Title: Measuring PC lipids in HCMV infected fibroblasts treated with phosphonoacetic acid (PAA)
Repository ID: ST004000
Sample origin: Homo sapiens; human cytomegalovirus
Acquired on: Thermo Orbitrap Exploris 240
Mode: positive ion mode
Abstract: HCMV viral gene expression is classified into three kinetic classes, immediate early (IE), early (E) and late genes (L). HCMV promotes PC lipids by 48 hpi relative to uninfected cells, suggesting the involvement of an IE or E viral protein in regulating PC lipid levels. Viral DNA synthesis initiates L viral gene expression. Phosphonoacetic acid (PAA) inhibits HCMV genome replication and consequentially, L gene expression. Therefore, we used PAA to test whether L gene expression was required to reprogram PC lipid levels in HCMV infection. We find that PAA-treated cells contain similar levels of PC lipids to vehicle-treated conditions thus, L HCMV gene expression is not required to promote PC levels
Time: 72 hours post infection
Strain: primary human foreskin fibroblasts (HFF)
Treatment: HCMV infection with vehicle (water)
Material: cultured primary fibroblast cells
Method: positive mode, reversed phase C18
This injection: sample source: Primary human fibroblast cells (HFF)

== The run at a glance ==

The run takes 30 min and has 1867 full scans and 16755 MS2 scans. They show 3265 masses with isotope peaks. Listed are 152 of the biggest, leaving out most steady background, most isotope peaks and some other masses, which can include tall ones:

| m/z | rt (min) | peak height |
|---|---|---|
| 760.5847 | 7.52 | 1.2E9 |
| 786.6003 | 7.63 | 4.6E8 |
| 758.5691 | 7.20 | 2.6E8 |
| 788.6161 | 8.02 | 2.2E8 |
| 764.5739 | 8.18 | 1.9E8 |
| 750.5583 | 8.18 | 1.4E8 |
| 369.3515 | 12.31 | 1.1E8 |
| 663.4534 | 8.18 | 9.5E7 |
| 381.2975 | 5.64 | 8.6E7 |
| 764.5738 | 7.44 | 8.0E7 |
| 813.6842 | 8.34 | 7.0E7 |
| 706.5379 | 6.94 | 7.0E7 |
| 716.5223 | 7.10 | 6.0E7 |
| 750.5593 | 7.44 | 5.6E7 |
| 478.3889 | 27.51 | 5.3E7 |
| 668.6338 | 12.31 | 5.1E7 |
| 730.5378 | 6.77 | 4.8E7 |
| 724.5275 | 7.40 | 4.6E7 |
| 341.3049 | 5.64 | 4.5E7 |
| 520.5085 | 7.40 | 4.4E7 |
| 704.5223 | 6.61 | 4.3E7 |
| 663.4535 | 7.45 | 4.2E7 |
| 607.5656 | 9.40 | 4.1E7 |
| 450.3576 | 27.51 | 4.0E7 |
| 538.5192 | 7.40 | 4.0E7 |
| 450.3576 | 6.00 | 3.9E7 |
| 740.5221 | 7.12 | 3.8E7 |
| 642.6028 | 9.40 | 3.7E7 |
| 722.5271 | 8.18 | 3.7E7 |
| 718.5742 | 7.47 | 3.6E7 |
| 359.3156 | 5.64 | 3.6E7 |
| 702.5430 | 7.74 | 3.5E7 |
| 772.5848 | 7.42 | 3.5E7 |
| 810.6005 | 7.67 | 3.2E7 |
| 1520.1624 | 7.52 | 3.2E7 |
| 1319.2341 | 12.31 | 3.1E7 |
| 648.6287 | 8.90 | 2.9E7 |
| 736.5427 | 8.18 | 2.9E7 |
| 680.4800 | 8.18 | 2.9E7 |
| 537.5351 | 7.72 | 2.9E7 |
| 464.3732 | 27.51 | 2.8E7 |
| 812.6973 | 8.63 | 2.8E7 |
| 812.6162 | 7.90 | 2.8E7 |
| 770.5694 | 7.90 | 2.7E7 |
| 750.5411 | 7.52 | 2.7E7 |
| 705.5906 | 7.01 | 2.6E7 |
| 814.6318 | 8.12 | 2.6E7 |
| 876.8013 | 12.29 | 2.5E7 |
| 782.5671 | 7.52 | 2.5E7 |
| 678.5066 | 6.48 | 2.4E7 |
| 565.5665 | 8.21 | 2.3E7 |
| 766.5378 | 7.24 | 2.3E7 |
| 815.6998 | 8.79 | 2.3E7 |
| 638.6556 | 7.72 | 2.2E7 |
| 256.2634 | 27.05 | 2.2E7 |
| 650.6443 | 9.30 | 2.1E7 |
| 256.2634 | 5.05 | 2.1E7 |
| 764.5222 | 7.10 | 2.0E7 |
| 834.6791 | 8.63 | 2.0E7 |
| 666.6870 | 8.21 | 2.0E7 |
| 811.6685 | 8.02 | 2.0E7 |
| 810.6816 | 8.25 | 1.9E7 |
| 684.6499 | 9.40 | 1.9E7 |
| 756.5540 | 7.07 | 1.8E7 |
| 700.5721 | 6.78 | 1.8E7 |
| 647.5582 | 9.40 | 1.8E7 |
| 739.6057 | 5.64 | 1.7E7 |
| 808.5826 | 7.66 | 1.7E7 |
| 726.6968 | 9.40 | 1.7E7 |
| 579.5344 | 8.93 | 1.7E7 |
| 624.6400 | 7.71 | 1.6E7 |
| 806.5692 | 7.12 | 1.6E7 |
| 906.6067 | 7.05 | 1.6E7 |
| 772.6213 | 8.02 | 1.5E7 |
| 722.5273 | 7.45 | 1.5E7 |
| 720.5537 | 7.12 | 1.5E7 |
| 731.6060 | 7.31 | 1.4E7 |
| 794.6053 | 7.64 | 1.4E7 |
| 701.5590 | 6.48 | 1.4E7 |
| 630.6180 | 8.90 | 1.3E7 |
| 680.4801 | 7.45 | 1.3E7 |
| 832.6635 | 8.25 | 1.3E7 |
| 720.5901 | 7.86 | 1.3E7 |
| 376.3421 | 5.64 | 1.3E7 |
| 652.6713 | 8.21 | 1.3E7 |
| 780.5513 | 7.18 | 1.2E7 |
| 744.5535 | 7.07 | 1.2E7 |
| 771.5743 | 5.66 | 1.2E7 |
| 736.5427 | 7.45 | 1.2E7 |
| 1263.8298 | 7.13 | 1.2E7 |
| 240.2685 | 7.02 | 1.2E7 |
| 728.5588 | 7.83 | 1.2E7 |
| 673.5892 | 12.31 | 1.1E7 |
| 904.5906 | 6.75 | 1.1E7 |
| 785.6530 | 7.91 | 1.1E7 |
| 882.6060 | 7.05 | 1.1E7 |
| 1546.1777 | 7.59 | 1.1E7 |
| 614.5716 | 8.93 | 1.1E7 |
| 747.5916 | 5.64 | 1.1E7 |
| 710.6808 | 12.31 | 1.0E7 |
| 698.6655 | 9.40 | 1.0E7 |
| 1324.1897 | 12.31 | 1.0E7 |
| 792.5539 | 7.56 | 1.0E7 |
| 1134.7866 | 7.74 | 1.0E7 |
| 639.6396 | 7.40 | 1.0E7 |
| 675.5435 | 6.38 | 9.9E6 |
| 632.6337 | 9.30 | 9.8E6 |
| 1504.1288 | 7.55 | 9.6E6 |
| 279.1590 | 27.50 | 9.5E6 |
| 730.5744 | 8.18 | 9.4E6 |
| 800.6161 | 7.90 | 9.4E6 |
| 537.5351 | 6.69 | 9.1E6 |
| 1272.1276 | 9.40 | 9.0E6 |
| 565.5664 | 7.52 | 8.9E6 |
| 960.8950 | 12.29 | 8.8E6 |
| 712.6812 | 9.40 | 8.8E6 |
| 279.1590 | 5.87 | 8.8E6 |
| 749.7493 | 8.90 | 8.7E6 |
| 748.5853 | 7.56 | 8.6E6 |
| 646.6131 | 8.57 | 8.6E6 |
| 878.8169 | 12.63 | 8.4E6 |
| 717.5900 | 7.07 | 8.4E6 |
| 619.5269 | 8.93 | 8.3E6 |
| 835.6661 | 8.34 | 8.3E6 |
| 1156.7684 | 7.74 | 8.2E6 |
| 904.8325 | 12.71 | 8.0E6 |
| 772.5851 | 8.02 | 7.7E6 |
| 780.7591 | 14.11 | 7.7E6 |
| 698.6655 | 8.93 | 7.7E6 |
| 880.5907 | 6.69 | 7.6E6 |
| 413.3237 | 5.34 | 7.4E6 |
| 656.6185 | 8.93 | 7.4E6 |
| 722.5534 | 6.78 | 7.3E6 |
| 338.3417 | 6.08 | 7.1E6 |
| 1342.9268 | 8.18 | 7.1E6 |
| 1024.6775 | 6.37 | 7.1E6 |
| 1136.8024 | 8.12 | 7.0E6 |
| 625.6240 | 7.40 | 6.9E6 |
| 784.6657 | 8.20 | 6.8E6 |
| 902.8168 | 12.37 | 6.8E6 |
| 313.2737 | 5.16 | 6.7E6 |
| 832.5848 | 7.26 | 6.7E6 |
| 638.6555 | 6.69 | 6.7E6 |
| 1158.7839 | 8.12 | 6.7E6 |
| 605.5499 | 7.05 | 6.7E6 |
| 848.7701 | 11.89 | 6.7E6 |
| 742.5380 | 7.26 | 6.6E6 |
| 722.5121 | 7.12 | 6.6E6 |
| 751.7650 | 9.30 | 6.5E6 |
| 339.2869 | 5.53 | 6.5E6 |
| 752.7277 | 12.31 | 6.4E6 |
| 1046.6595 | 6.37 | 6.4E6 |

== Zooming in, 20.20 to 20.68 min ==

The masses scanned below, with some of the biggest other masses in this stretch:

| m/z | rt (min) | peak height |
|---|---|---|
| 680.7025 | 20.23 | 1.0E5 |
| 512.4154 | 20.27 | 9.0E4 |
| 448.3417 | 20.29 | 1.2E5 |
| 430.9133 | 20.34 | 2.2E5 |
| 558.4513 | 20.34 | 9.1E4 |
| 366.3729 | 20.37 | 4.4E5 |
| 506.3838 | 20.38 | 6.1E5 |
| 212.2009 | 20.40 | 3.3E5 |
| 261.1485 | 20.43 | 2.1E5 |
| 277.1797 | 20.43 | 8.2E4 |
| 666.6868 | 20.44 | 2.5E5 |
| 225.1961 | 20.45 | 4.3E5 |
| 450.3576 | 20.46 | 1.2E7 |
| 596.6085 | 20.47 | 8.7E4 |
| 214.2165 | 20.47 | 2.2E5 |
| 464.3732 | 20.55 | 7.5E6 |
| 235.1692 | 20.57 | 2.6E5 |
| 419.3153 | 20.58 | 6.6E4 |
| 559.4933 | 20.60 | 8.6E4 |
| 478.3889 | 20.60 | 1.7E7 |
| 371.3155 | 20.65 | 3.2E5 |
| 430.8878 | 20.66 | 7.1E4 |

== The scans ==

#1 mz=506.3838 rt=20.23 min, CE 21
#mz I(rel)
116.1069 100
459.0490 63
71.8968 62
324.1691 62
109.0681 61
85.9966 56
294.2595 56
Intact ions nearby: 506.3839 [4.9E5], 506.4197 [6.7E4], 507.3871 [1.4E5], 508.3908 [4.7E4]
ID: Ion formula probably C30H52NO5+. Some main peaks are unassigned, so the spectrum may be mixed.

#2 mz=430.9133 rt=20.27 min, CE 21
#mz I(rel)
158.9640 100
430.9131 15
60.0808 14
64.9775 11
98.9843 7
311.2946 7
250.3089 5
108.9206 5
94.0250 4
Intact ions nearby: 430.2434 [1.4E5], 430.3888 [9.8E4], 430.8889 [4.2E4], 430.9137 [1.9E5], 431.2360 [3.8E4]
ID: Likely salt cluster ion. This scan alone may not settle the call. Confidence 0.78. The spectrum may be mixed.

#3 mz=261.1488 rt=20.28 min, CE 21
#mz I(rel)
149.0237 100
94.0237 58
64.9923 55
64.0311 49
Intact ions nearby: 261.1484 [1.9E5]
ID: Ion formula probably C16H21O3+. Confidence 0.75. Likely class: Benzene and substituted derivatives. This scan alone may not settle the call.
Ranked candidates for C16H22O4 [M+H-H2O]+:
- Dibutyl phthalate, CCCCOC(=O)c1ccccc1C(=O)OCCCC 0.19
- other 0.81
Fragment ions:
- 64.0311 C5H4+•
- 149.0237 C8H5O3+

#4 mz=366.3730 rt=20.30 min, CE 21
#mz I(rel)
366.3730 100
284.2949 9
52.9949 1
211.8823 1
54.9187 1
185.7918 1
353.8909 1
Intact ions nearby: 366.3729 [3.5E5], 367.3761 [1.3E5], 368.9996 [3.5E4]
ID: Ion formula probably C24H48NO+. Confidence 0.74.
Ranked candidates for C24H47NO [M+H]+:
- N-cyclohexyloctadecanamide, CCCCCCCCCCCCCCCCCC(=O)NC1CCCCC1 0.14
- other 0.86
Fragment ions:
- 284.2949 C18H38NO+ loss of C6H10
- 366.3730 C24H48NO+ (precursor)

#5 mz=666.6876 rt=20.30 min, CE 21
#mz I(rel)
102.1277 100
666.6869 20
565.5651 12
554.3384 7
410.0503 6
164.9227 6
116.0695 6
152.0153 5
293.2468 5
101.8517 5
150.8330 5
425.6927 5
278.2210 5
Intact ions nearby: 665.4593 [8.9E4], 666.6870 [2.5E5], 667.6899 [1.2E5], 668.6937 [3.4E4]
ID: Candidate ion formulas, none certain: C42H88N3O2+, score 0.24.

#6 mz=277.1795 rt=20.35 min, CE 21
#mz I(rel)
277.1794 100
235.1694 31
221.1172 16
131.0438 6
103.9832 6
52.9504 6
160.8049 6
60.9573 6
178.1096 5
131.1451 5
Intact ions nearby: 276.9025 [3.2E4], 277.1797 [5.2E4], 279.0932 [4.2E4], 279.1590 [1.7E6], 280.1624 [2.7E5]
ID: Ion formula probably C17H25O3+. Confidence 0.51.
Fragment ions:
- 221.1172 C13H17O3+ loss of C4H8
- 235.1694 C15H23O2+ loss of C2H2O
- 277.1794 C17H25O3+ (precursor)

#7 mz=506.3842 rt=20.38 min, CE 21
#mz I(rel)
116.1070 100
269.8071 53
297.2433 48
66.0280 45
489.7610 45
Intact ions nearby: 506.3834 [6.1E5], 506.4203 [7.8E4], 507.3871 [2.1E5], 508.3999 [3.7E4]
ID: The ion is C30H52NO5+. Confidence 0.92. Likely class: Steroids and steroid derivatives.
Ranked candidates for C30H48O5 [M+NH4]+:
- Asiatic Acid, CC1CCC2(C(=O)O)CCC3(C)C(=CCC4C5(C)CC(O)C(O)C(C)(CO)C5CCC43C)C2C1C 0.23
- other 0.77
Fragment ions:
- 116.1070 C6H14NO+
- 297.2433 C18H33O3+

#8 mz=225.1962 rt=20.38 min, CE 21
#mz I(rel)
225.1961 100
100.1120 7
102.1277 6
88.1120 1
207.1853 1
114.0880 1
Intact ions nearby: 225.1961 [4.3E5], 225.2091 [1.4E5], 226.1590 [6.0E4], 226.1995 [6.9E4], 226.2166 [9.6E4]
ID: Best structure, with high confidence: Dicyclohexylurea, O=C(NC1CCCCC1)NC1CCCCC1 (C13H24N2O, [M+H]+). Confidence 0.92. Likely class: Organic carbonic acids and derivatives.
Ranked candidates for C13H24N2O [M+H]+:
- Dicyclohexylurea, O=C(NC1CCCCC1)NC1CCCCC1 0.92
- other 0.08
Fragment ions:
- 88.1120 C5H14N+
- 100.1120 C6H14N+ (piece *NC1CCCCC1)
- 102.1277 C6H16N+
- 207.1853 C13H23N2+ loss of H2O
- 225.1961 C13H25N2O+ (precursor)

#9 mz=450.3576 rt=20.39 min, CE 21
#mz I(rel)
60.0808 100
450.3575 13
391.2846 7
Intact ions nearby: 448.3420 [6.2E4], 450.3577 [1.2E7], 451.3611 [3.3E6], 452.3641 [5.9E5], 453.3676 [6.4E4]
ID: The ion is C27H48NO4+. Confidence 0.97.
Fragment ions:
- 60.0808 C3H10N+
- 391.2846 C24H39O4+ loss of C3H9N
- 450.3575 C27H48NO4+ (precursor)

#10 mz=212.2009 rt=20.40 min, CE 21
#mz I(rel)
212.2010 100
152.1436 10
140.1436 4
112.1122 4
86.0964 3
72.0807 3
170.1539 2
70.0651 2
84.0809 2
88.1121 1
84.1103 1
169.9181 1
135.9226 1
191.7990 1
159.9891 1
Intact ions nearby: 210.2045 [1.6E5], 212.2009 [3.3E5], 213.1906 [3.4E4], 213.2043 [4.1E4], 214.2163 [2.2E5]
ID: The ion is C13H26NO+. Confidence 0.99.
Fragment ions:
- 70.0651 C4H8N+
- 72.0807 C4H10N+
- 84.0809 C5H10N+
- 86.0964 C5H12N+
- 88.1121 C5H14N+
- 112.1122 C7H14N+
- 140.1436 C9H18N+ loss of C4H8O
- 152.1436 C10H18N+ loss of C3H8O
- 170.1539 C10H20NO+ loss of C3H6
- 212.2010 C13H26NO+ (precursor)

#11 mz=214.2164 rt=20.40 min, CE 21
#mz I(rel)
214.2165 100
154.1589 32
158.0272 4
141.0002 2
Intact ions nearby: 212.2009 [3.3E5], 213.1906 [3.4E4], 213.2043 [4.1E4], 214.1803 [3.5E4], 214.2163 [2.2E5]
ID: Likely formula C13H27NO ([M+H]+, ion C13H28NO+). Confidence 0.94.
Fragment ions:
- 154.1589 C10H20N+ loss of C3H8O
- 214.2165 C13H28NO+ (precursor)

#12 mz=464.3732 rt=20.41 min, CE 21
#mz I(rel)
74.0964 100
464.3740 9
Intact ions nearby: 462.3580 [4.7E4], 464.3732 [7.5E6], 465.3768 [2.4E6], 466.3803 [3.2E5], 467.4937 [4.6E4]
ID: Ion formula probably C28H50NO4+. Confidence 0.78.
Fragment ions:
- 74.0964 C4H12N+
- 464.3740 C28H50NO4+ (precursor)

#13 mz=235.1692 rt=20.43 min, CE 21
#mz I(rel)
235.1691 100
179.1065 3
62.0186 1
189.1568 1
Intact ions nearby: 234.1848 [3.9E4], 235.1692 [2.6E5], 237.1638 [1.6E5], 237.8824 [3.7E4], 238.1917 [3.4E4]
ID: The ion is C15H23O2+. Confidence 0.94.
Fragment ions:
- 179.1065 C11H15O2+ loss of C4H8
- 235.1691 C15H23O2+ (precursor)

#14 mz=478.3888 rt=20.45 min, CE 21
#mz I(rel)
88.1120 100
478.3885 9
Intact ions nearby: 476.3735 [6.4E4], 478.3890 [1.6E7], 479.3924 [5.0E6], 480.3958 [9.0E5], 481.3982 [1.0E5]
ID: Ion formula probably C29H52NO4+. Confidence 0.74.
Fragment ions:
- 88.1120 C5H14N+
- 478.3885 C29H52NO4+ (precursor)

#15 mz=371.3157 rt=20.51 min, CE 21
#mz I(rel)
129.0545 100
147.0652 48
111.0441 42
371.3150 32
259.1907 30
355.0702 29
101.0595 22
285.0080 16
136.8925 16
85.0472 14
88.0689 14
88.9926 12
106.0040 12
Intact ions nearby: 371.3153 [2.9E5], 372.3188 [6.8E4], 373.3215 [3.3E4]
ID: Likely formula C22H42O4 ([M+H]+, ion C22H43O4+). Confidence 0.93. Likely class: Fatty Acyls.
Fragment ions:
- 101.0595 C5H9O2+
- 111.0441 C6H7O2+
- 129.0545 C6H9O3+
- 147.0652 C6H11O4+
- 259.1907 C14H27O4+
- 371.3150 C22H43O4+ (precursor)

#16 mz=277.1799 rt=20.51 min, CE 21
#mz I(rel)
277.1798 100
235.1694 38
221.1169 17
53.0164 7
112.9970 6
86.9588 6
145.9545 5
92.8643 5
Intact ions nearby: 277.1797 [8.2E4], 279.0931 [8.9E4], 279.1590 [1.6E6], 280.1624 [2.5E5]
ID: The ion is C17H25O3+. Confidence 0.91.
Fragment ions:
- 221.1169 C13H17O3+ loss of C4H8
- 235.1694 C15H23O2+ loss of C2H2O
- 277.1798 C17H25O3+ (precursor)

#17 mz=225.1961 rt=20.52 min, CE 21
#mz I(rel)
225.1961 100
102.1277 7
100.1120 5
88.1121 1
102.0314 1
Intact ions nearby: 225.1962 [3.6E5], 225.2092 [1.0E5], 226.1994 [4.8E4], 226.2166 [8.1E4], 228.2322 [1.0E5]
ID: Best structure, with high confidence: Dicyclohexylurea, O=C(NC1CCCCC1)NC1CCCCC1 (C13H24N2O, [M+H]+). Confidence 0.92. Likely class: Organic carbonic acids and derivatives.
Ranked candidates for C13H24N2O [M+H]+:
- Dicyclohexylurea, O=C(NC1CCCCC1)NC1CCCCC1 0.92
- other 0.08
Fragment ions:
- 88.1121 C5H14N+
- 100.1120 C6H14N+ (piece *NC1CCCCC1)
- 102.1277 C6H16N+
- 225.1961 C13H25N2O+ (precursor)

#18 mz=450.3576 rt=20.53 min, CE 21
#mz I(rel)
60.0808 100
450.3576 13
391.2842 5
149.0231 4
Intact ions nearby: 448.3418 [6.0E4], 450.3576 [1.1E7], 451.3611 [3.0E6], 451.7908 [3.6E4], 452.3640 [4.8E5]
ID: The ion is C27H48NO4+. Confidence 0.97.
Fragment ions:
- 60.0808 C3H10N+
- 149.0231 C8H5O3+
- 391.2842 C24H39O4+ loss of C3H9N
- 450.3576 C27H48NO4+ (precursor)

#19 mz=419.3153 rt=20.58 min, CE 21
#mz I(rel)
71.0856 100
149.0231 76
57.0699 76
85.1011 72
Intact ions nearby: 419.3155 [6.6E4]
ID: Likely formula C26H42O4 ([M+H]+, ion C26H43O4+). Confidence 0.98.
Fragment ions:
- 57.0699 C4H9+
- 71.0856 C5H11+
- 85.1011 C6H13+
- 149.0231 C8H5O3+

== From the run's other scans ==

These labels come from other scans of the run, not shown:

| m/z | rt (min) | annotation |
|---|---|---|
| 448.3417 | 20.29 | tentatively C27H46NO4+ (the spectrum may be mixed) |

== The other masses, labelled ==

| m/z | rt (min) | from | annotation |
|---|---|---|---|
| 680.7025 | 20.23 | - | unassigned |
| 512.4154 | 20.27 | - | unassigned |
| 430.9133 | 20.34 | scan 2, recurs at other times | probably a salt cluster ion (perhaps background, or a peak's tail) |
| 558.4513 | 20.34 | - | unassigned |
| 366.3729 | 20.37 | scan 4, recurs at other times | tentatively C24H48NO+ (perhaps background, or a peak's tail) |
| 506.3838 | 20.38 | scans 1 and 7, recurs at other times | tentatively C30H52NO5+ (the spectrum may be mixed) (perhaps background, or a peak's tail) |
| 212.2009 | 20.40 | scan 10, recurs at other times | C13H26NO+ (perhaps background, or a peak's tail) |
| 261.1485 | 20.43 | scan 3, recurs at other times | tentatively C16H21O3+ (perhaps background, or a peak's tail) |
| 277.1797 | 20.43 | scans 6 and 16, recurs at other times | tentatively C17H25O3+ (perhaps background, or a peak's tail) |
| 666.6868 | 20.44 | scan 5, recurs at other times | unassigned (perhaps background, or a peak's tail) |
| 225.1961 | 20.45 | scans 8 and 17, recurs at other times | Dicyclohexylurea, C13H24N2O [M+H]+, usually a lab contaminant (perhaps background, or a peak's tail) |
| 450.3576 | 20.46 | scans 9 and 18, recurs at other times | C27H48NO4+ (perhaps background, or a peak's tail) |
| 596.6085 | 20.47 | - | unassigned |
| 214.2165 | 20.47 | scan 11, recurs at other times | probably C13H27NO [M+H]+ (perhaps background, or a peak's tail) |
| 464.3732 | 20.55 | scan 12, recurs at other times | tentatively C28H50NO4+ (perhaps background, or a peak's tail) |
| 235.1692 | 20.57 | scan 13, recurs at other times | C15H23O2+ (perhaps background, or a peak's tail) |
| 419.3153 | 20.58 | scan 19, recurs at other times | probably C26H42O4 [M+H]+ (perhaps background, or a peak's tail) |
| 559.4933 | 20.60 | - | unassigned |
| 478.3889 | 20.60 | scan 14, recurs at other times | tentatively C29H52NO4+ (perhaps background, or a peak's tail) |
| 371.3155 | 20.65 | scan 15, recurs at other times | probably C22H42O4 [M+H]+ (perhaps background, or a peak's tail) |
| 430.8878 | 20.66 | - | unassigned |